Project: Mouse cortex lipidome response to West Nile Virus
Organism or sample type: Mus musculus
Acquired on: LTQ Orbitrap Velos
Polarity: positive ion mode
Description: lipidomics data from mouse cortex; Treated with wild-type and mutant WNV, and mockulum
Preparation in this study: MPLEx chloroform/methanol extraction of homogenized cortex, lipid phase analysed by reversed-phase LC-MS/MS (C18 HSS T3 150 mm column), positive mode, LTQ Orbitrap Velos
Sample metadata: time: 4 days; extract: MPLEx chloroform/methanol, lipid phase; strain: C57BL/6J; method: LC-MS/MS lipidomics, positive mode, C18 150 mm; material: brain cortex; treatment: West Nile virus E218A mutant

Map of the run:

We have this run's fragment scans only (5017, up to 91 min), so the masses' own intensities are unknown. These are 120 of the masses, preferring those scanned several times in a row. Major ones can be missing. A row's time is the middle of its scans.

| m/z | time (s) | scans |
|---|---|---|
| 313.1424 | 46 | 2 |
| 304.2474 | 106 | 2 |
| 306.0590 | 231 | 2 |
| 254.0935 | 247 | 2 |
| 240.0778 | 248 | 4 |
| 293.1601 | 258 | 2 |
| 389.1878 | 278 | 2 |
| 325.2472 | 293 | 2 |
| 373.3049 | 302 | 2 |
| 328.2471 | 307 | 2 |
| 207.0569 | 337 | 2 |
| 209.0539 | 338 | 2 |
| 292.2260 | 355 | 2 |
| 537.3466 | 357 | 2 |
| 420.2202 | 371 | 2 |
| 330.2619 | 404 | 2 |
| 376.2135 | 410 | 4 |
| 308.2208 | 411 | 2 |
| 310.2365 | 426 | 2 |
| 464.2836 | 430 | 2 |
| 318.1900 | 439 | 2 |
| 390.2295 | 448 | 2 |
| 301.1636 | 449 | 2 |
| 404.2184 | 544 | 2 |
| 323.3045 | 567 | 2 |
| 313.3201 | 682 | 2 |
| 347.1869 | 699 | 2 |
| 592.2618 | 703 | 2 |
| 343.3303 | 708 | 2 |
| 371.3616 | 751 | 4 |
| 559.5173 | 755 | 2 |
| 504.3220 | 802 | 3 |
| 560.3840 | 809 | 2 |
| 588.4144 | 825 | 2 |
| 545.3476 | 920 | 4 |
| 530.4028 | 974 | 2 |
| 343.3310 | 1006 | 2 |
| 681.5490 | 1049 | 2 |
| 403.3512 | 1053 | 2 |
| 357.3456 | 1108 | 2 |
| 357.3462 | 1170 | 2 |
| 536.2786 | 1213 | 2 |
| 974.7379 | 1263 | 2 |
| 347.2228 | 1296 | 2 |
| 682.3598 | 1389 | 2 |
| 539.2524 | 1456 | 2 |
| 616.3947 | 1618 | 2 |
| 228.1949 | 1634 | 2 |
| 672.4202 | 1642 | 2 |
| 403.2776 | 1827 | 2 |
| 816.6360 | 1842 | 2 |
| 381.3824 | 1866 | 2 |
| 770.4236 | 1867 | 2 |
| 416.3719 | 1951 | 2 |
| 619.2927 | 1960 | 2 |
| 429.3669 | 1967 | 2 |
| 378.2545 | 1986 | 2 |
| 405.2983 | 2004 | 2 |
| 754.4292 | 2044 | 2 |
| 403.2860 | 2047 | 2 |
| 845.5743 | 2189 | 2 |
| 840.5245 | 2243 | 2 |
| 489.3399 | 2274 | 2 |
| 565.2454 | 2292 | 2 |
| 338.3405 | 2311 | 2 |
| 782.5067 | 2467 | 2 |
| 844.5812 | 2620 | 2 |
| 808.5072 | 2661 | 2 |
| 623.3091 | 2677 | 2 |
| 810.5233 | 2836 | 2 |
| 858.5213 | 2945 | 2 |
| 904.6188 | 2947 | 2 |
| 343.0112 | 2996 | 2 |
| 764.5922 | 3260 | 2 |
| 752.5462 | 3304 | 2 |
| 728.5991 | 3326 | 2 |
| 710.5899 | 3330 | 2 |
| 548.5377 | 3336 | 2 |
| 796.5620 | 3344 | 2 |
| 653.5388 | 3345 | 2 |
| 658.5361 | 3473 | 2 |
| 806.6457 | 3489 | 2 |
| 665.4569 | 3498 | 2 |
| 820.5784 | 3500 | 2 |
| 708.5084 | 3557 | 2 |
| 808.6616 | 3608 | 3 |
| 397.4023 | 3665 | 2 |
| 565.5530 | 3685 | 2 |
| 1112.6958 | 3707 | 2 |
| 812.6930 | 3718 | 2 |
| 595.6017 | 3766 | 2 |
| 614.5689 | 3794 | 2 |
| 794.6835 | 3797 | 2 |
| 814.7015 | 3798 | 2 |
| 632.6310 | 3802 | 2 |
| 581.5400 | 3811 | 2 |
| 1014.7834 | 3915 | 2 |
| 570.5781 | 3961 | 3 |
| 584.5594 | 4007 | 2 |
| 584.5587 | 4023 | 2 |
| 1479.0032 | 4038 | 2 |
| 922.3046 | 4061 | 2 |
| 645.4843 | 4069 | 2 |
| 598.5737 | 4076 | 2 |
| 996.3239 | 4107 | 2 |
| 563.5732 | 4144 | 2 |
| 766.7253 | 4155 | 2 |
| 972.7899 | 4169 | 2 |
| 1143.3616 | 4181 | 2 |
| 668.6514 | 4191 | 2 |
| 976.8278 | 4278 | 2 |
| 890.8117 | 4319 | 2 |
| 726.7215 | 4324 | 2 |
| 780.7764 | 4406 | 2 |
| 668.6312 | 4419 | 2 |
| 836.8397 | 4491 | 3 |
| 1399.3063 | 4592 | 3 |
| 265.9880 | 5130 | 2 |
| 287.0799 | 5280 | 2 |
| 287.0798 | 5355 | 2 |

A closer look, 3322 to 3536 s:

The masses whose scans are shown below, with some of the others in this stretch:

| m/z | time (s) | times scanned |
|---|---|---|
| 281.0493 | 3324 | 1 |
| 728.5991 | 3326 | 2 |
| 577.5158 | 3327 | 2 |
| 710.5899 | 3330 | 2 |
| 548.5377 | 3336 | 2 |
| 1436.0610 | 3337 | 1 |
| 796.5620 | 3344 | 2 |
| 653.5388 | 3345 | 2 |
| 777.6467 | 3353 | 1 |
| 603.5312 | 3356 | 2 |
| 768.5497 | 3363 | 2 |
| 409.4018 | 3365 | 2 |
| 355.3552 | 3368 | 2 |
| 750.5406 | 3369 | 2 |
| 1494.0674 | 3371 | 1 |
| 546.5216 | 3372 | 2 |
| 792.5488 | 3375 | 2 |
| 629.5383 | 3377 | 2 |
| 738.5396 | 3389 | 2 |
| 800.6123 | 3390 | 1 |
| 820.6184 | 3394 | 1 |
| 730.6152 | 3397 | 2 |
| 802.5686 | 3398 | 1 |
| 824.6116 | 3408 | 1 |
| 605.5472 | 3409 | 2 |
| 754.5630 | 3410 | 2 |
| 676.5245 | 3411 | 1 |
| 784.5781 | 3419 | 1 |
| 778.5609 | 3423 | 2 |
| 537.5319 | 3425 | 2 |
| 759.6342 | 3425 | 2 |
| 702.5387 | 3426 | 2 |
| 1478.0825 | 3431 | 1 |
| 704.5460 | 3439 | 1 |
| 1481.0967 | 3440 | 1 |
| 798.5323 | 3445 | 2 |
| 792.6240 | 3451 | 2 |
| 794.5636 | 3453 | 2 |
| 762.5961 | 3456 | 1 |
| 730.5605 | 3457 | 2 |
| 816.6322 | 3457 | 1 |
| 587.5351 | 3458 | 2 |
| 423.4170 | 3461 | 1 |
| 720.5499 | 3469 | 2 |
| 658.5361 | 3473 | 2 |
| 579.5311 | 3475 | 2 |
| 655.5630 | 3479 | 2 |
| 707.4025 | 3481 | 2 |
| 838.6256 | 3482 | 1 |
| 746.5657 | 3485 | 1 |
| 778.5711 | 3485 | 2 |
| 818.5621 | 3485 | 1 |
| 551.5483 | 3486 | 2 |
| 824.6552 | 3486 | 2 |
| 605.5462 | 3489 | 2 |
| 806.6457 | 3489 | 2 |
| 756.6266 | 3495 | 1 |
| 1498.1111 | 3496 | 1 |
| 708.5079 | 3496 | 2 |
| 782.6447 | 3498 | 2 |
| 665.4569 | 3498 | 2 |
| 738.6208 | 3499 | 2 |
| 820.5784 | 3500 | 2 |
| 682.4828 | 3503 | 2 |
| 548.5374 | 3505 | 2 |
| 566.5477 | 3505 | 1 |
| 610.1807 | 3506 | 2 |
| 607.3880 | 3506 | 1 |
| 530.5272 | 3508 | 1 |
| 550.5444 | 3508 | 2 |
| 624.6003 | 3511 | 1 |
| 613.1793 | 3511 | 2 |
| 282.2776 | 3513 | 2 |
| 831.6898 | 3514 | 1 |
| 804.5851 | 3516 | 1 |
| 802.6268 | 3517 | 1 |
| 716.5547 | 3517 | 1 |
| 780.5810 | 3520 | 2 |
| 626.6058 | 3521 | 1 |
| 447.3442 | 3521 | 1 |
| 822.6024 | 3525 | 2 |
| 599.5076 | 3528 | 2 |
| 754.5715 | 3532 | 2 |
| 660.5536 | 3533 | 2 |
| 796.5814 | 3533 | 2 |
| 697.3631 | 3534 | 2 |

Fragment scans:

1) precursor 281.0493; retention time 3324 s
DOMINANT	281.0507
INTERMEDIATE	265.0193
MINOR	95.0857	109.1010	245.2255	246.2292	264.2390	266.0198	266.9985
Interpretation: Small ions: 95.0857 C7H11+.

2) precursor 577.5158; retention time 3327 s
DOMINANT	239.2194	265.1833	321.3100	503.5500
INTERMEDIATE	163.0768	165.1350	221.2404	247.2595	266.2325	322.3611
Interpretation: Ion formula probably C37H69O4+. A better scan would help confirm this.

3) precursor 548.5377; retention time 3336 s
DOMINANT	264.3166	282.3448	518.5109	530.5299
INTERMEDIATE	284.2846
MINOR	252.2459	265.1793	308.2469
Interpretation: Ion formula C36H70NO2+; adduct and structure open.

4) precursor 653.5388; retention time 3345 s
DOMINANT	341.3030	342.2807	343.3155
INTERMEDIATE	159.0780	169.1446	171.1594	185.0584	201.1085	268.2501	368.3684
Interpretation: Small ions: 171.1594 C8H19N4+.

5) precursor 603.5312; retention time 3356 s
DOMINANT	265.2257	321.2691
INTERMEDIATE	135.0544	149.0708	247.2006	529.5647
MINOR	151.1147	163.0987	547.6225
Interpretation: Ion formula C39H71O4+; adduct and structure open. A better scan would help confirm this. Much of the strong signal is not assigned to this ion.

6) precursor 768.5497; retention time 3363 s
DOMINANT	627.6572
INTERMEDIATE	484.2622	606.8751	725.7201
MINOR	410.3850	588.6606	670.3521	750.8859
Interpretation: Ion formula probably C43H79NO8P+. Much of the strong signal is not assigned to this ion.

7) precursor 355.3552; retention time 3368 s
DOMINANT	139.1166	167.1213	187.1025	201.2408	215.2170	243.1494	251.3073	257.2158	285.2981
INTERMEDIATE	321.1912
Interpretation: Ion formula C23H47O2+; adduct and structure open. A better scan would help confirm this. Much of the strong signal is not assigned to this ion.

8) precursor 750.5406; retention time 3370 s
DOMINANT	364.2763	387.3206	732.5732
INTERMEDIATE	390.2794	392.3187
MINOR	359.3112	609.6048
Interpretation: Ion formula probably C43H77NO7P+.
Annotated peaks:
390.2794 = C27H36NO+

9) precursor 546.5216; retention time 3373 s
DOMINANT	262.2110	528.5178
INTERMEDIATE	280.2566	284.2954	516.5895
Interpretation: Ion formula C36H68NO2+; adduct and structure open. A better scan would help confirm this. Much of the strong signal is not assigned to this ion.

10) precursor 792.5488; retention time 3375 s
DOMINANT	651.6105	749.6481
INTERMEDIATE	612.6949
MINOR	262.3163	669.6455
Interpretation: Ion formula probably C45H79NO8P+. Much of the strong signal is not assigned to this ion.

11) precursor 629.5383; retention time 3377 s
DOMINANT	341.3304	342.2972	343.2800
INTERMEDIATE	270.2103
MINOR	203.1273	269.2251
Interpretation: Ion formula probably C41H71O4+. The selected precursor is its M+2 isotope peak.

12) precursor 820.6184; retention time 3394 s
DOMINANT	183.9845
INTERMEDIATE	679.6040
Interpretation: Ion formula probably C48H87NO7P+.

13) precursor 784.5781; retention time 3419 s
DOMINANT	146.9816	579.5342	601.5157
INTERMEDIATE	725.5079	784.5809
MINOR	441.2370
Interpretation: Ion formula probably C42H84NNaO8P+. Likely class: Glycerophospholipids.
Annotated peaks:
784.5809 = precursor
725.5079 = C39H75NaO8P+ (loss of C3H9N)
579.5342 = C37H71O4+
441.2370 = C21H39NaO6P+
146.9816 = C2H5NaO4P+

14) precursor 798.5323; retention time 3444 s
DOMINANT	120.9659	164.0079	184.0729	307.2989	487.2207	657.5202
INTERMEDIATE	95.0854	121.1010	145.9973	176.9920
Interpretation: Ion formula C45H78NNaO7P+; adduct and structure open. Likely class: Glycerophospholipids.
Annotated peaks:
657.5202 = C43H70NaO3+
487.2207 = C25H37NaO6P+
307.2989 = C21H39O+
176.9920 = C3H7NaO5P+
164.0079 = C2H8NNaO4P+
145.9973 = C2H6NNaO3P+
121.1010 = C9H13+
95.0854 = C7H11+

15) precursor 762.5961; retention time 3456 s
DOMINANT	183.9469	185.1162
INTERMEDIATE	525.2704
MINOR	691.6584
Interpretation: Ion formula probably C42H85NO8P+. Much of the strong signal is not assigned to this ion.

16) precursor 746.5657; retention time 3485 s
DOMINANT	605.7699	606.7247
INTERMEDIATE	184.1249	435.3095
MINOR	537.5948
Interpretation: Ion formula probably C41H81NO8P+. Much of the strong signal is not assigned to this ion.

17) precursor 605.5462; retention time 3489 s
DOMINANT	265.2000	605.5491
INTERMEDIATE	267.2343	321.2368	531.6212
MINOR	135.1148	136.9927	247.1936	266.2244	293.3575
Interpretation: Ion formula C39H73O4+; adduct and structure open. A better scan would help confirm this.

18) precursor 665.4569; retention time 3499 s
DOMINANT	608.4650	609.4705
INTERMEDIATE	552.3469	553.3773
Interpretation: Ion formula C42H64O4P+; adduct and structure open. The selected precursor is its M+2 isotope peak.

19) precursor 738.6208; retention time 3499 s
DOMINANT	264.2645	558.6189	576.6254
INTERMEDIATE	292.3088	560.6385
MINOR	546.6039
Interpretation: Ion formula probably C44H84NO7+.

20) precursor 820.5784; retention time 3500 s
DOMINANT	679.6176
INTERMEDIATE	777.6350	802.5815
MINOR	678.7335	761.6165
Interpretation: Ion formula C47H83NO8P+; adduct and structure open. A better scan would help confirm this.

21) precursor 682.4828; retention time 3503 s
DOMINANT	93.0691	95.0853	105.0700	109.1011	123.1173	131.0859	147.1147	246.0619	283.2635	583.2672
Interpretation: Small ions: 131.0859 C10H11+, 123.1173 C9H15+, 109.1011 C8H13+, 105.0700 C8H9+, 95.0853 C7H11+, 93.0691 C7H9+.

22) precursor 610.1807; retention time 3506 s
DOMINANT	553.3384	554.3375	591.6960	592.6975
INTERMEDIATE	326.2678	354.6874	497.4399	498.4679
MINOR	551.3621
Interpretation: Likely siloxane background ion. A better scan would help confirm this.

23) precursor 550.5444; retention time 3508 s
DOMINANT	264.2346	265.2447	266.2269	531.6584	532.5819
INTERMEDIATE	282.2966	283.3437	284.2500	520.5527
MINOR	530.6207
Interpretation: Ion formula probably C36H70NO2+. The selected precursor is its M+2 isotope peak.

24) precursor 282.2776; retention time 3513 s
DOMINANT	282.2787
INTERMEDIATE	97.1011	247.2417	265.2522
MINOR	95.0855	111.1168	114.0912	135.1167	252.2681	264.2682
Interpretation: Tentatively the lipid FA 18:1 amide (C18H35NO, [M+H]+).
Annotated peaks:
282.2787 = precursor
265.2522 = C18H33O+ (loss of NH3)
264.2682 = C18H34N+ (loss of H2O)
252.2681 = C17H34N+ (loss of CH2O)
247.2417 = C18H31+ (loss of H2O + NH3)
135.1167 = C10H15+
114.0912 = C6H12NO+
111.1168 = C8H15+
97.1011 = C7H13+
95.0855 = C7H11+

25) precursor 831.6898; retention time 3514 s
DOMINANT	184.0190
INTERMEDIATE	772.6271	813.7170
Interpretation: Ion formula probably C47H96N2O7P+. A better scan would help confirm this.

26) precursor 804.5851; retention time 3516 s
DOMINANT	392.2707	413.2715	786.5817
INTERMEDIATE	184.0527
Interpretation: Ion formula C47H83NO7P+; adduct and structure open. A better scan would help confirm this.
Annotated peaks:
786.5817 = C47H81NO6P+ (loss of H2O)
413.2715 = C29H35NO+•

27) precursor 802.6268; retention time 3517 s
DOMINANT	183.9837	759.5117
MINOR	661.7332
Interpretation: Ion formula probably C45H89NO8P+. A better scan would help confirm this. Much of the strong signal is not assigned to this ion.

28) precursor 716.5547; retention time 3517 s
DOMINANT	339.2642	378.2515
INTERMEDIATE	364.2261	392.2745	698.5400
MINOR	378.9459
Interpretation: Ion formula C40H79NO7P+; adduct and structure open. Likely class: Glycerophospholipids. A better scan would help confirm this.
Annotated peaks:
339.2642 = C17H40O4P+

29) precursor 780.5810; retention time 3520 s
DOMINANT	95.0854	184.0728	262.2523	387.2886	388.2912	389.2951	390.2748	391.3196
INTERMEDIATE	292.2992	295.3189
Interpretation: Small ions: 95.0854 C7H11+.

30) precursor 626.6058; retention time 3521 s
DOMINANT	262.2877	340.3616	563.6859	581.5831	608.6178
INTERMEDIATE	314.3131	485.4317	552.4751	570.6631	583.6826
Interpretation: Ion formula probably C39H80NO4+.

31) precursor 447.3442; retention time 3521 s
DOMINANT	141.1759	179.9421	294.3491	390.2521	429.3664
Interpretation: Ion formula probably C28H47O4+.

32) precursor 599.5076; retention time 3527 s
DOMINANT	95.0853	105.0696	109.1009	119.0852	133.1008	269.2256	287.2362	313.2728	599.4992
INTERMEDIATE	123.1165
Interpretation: Small ions: 133.1008 C10H13+, 123.1165 C9H15+, 119.0852 C9H11+, 109.1009 C8H13+, 105.0696 C8H9+, 95.0853 C7H11+. Ranked ion formulas (unconfirmed): C33H67N4O5+ 0.20.

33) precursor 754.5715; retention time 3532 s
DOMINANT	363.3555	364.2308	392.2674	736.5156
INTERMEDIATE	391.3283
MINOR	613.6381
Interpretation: Ion formula probably C43H81NO7P+. A better scan would help confirm this.

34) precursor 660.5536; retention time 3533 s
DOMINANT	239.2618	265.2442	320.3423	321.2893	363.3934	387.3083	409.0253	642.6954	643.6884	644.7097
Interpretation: Ion formula probably C41H74NO5+.

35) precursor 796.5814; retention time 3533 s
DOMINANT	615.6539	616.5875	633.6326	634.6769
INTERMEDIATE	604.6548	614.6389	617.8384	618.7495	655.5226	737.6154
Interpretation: Ion formula probably C45H83NO8P+.

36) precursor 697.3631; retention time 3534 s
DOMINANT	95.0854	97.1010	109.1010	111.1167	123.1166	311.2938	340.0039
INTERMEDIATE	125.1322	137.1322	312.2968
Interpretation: Small ions: 137.1322 C10H17+, 125.1322 C9H17+, 123.1166 C9H15+, 111.1167 C8H15+, 109.1010 C8H13+, 97.1010 C7H13+, 95.0854 C7H11+.

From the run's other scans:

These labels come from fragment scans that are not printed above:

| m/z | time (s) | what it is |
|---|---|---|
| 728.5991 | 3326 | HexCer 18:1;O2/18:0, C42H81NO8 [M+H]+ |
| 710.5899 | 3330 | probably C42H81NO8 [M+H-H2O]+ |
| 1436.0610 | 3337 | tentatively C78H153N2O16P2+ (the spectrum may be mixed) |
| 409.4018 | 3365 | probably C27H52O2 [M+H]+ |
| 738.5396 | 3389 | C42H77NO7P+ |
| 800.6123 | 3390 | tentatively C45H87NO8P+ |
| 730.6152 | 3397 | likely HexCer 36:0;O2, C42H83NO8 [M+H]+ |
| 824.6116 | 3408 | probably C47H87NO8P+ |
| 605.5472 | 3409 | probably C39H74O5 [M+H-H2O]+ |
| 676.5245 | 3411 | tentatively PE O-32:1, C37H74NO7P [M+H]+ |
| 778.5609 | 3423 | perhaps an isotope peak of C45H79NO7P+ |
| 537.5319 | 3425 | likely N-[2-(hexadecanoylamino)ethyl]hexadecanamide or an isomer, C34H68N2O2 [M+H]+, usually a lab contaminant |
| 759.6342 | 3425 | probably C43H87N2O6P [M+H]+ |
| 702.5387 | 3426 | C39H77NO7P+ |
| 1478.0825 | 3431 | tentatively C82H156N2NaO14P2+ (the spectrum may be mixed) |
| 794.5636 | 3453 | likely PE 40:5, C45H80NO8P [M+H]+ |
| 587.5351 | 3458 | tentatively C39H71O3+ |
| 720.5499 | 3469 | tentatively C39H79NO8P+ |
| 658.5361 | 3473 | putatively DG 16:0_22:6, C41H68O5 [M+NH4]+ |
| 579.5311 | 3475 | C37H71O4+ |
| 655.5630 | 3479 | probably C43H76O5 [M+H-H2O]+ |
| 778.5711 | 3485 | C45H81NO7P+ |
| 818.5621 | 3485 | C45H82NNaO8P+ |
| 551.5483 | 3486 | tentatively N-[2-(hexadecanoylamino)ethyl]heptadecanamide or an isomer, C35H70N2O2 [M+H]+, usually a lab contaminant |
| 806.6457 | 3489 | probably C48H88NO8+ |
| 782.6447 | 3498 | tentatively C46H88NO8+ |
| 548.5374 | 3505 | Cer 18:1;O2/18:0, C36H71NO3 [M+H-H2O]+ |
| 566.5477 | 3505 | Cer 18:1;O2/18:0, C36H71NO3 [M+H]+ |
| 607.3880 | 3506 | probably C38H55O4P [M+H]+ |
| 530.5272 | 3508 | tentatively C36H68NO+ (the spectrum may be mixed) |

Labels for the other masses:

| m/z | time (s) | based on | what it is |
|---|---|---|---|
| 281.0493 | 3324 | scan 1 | unknown |
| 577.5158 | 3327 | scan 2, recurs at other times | tentatively C37H69O4+ (perhaps background, or a peak's tail) |
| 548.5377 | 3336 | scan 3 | probably C36H70NO2+ |
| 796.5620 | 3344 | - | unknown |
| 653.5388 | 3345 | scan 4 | unknown |
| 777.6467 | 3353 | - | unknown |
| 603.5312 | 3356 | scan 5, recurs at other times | probably C39H71O4+ (the spectrum may be mixed) (perhaps background, or a peak's tail) |
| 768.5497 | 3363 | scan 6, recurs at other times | tentatively C43H79NO8P+ (the spectrum may be mixed) (perhaps background, or a peak's tail) |
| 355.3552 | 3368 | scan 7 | probably C23H47O2+ (the spectrum may be mixed) |
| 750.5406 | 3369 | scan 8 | tentatively C43H77NO7P+ |
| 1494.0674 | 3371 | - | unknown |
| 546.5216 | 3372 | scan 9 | probably C36H68NO2+ (the spectrum may be mixed) |
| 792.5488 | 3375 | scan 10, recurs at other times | tentatively C45H79NO8P+ (the spectrum may be mixed) (perhaps background, or a peak's tail) |
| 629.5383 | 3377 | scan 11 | perhaps an isotope peak of C41H71O4+ |
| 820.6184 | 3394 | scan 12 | tentatively C48H87NO7P+ |
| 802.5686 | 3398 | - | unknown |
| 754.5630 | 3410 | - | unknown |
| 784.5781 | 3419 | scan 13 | tentatively C42H84NNaO8P+ |
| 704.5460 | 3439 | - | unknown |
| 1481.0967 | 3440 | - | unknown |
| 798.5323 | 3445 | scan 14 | C45H78NNaO7P+ |
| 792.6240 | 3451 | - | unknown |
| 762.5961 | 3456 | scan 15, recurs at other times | tentatively C42H85NO8P+ (the spectrum may be mixed) (perhaps background, or a peak's tail) |
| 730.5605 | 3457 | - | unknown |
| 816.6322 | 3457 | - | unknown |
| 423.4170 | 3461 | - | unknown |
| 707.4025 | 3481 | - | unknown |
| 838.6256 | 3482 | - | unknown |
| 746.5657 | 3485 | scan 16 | tentatively C41H81NO8P+ (the spectrum may be mixed) |
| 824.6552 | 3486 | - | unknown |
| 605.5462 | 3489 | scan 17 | probably C39H73O4+ |
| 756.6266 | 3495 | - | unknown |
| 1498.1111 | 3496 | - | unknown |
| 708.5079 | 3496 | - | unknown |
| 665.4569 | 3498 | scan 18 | perhaps an isotope peak of C42H64O4P+ |
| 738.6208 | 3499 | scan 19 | tentatively C44H84NO7+ |
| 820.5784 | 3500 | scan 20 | probably C47H83NO8P+ |
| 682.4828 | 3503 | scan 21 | unknown |
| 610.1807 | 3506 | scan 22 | probably a siloxane background ion |
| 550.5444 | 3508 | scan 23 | perhaps an isotope peak of C36H70NO2+ |
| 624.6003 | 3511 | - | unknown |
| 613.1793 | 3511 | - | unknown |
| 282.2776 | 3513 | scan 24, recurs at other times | tentatively FA 18:1 amide, C18H35NO [M+H]+, usually a lab contaminant (perhaps background, or a peak's tail) |
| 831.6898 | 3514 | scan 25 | tentatively C47H96N2O7P+ |
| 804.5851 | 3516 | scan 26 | probably C47H83NO7P+ |
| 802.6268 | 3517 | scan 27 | tentatively C45H89NO8P+ (the spectrum may be mixed) |
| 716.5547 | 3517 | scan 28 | probably C40H79NO7P+ |
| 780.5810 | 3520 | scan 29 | unknown |
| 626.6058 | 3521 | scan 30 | tentatively C39H80NO4+ |
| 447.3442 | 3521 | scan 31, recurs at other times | tentatively C28H47O4+ (perhaps background, or a peak's tail) |
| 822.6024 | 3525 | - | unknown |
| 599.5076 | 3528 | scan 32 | unknown |
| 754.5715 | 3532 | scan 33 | tentatively C43H81NO7P+ |
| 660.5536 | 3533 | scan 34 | tentatively C41H74NO5+ |
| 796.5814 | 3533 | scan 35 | tentatively C45H83NO8P+ |
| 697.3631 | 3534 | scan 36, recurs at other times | unknown (perhaps background, or a peak's tail) |